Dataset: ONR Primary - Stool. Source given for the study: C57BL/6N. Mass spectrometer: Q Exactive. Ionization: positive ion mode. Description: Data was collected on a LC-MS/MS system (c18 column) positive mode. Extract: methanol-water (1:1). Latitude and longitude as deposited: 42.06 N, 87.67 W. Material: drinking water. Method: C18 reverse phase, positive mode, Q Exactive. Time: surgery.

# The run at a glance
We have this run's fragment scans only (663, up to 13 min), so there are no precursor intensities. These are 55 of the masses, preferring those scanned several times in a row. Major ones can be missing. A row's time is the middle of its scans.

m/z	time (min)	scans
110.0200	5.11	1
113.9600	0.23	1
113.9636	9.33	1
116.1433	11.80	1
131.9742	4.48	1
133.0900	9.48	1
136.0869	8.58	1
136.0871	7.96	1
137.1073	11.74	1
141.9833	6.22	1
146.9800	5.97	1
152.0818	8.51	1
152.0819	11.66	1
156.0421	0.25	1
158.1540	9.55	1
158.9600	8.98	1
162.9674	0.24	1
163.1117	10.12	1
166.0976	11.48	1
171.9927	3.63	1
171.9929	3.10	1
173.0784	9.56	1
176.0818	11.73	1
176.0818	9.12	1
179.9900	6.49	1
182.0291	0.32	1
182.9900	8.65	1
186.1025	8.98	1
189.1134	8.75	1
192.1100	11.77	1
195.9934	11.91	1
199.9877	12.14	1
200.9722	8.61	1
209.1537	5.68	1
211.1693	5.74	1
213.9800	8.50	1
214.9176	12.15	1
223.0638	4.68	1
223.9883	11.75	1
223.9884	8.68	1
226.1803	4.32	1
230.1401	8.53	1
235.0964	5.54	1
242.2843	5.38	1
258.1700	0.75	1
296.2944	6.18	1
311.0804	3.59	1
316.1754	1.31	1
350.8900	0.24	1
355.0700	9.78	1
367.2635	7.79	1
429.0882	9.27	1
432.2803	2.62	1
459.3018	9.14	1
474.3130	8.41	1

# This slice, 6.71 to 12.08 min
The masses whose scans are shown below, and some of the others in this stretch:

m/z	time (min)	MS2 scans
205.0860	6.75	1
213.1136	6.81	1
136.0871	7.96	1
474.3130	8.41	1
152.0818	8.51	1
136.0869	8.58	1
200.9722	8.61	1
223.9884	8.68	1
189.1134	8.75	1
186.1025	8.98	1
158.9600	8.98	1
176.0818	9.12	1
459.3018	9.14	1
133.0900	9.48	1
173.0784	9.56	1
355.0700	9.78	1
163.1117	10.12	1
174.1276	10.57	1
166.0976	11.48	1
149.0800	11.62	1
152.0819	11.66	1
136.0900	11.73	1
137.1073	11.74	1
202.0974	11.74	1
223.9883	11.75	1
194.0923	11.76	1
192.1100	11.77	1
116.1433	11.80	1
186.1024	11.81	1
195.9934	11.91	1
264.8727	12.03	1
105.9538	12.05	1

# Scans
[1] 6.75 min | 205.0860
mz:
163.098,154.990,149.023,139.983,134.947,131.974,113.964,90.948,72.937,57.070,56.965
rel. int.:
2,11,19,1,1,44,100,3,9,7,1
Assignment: The ion is C12H13O3+. A better scan would help confirm this. Much of the strong signal is not assigned to this ion.

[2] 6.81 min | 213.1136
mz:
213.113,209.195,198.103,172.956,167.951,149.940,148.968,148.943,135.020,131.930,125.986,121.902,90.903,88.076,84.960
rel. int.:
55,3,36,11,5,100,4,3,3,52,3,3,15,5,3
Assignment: Reads as inorganic or metal-containing ion. Estimated probability 0.80.

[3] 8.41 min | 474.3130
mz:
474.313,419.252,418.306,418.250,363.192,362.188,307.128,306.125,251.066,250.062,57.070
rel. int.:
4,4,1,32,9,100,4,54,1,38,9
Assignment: Tentative composition C28H45NO3P+. Estimated probability 0.72. Class: Benzene and substituted derivatives.
Possible structures for C28H44NO3P [M+H]+ (probability): CC(C)(C)c1ccc(OP(N)(=O)Oc2ccc(C(C)(C)C)cc2C(C)(C)C)c(C(C)(C)C)c1 (in silico): 18% | not listed: 82%
Annotated peaks: 57.070: C4H9+ | 250.062: C12H13NO3P+ | 306.125: C16H21NO3P+ | 362.188: C20H29NO3P+ | 418.250: C24H37NO3P+ | 474.313: precursor

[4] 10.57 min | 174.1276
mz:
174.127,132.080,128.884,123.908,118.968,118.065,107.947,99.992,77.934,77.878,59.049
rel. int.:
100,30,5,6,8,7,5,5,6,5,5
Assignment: C12H16N+; most likely C12H15N as [M+H]+. No structure assigned.

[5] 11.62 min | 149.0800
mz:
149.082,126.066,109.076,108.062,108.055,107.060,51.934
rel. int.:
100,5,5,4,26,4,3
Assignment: No formula scored well. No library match.

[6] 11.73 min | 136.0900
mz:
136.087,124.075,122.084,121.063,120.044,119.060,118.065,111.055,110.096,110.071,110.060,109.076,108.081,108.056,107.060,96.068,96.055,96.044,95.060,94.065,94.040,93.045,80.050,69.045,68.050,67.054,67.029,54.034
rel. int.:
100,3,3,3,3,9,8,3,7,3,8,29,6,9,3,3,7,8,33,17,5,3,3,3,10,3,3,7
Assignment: No formula scored well. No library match.

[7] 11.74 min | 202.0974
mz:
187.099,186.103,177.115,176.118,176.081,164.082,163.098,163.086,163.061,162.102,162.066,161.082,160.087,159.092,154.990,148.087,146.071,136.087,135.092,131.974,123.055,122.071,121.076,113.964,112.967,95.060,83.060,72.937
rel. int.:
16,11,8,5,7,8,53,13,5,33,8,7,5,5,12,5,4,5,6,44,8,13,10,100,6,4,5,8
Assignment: No formula scored well. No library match.

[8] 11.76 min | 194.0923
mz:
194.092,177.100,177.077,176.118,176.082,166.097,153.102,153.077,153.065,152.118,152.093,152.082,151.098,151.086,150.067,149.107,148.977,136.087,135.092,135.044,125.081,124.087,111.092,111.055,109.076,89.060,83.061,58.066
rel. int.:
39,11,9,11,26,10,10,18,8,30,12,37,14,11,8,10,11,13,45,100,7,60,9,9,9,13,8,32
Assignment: Tentative composition C9H12N3O2+. Estimated probability 0.77.
Annotated peaks: 58.066: C3H8N+ | 83.061: C4H7N2+ | 109.076: C6H9N2+ | 111.055: C5H7N2O+ | 111.092: C6H11N2+ | 124.087: C6H10N3+ | 135.044: C8H7O2+ | 135.092: C8H11N2+ | 136.087: C7H10N3+ | 150.067: C7H8N3O+ | 151.086: C8H11N2O+ | 152.082: C7H10N3O+ | 153.065: C7H9N2O2+ | 166.097: C8H12N3O+ | 176.082: C9H10N3O+ | 194.092: precursor

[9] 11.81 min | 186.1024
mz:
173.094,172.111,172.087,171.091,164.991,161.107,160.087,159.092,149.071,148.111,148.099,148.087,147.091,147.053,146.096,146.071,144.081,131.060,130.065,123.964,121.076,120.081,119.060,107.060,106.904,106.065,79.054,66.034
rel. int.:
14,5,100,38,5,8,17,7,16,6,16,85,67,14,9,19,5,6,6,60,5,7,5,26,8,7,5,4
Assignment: Tentative composition C11H12N3+. This ion alone may not settle the call. Estimated probability 0.87.
Annotated peaks: 66.034: C4H4N+ | 79.054: C6H7+ | 106.065: C7H8N+ | 107.060: C6H7N2+ | 119.060: C7H7N2+ | 120.081: C8H10N+ | 121.076: C7H9N2+ | 130.065: C9H8N+ | 131.060: C8H7N2+ | 144.081: C10H10N+ | 146.071: C8H8N3+ | 146.096: C10H12N+ | 147.091: C9H11N2+ | 148.087: C8H10N3+ | 159.092: C10H11N2+ | 160.087: C9H10N3+ | 172.087: C10H10N3+ | 173.094: C10H11N3+•

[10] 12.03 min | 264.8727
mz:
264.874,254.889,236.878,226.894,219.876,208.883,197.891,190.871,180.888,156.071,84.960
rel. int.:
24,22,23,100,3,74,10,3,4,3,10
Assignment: Reads as inorganic or metal-containing ion. Estimated probability 0.80.

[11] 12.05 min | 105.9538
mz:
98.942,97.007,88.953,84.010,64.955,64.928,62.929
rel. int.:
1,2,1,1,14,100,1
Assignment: Reads as inorganic or metal-containing ion. Estimated probability 0.80.

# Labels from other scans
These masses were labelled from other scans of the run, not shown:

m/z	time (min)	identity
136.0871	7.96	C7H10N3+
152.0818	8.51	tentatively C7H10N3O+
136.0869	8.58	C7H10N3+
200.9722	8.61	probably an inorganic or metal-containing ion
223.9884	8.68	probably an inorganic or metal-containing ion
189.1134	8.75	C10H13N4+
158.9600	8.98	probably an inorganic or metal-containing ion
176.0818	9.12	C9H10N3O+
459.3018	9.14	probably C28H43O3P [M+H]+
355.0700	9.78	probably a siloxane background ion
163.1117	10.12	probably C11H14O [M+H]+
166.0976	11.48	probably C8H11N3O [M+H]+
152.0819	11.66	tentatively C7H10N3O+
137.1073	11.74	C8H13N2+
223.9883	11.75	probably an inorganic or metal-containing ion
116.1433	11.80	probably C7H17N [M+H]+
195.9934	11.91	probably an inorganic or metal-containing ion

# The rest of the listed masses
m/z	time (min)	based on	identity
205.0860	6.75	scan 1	probably C12H13O3+ (the spectrum may be mixed)
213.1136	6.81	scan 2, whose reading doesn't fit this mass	unknown
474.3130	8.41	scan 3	tentatively C28H45NO3P+
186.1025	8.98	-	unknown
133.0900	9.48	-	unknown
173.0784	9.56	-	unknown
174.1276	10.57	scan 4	probably C12H15N [M+H]+
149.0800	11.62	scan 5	unknown
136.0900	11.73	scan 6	unknown
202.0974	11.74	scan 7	unknown
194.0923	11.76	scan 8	tentatively C9H12N3O2+
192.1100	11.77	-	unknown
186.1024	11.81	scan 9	tentatively C11H12N3+
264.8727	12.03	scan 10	probably an inorganic or metal-containing ion
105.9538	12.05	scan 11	probably an inorganic or metal-containing ion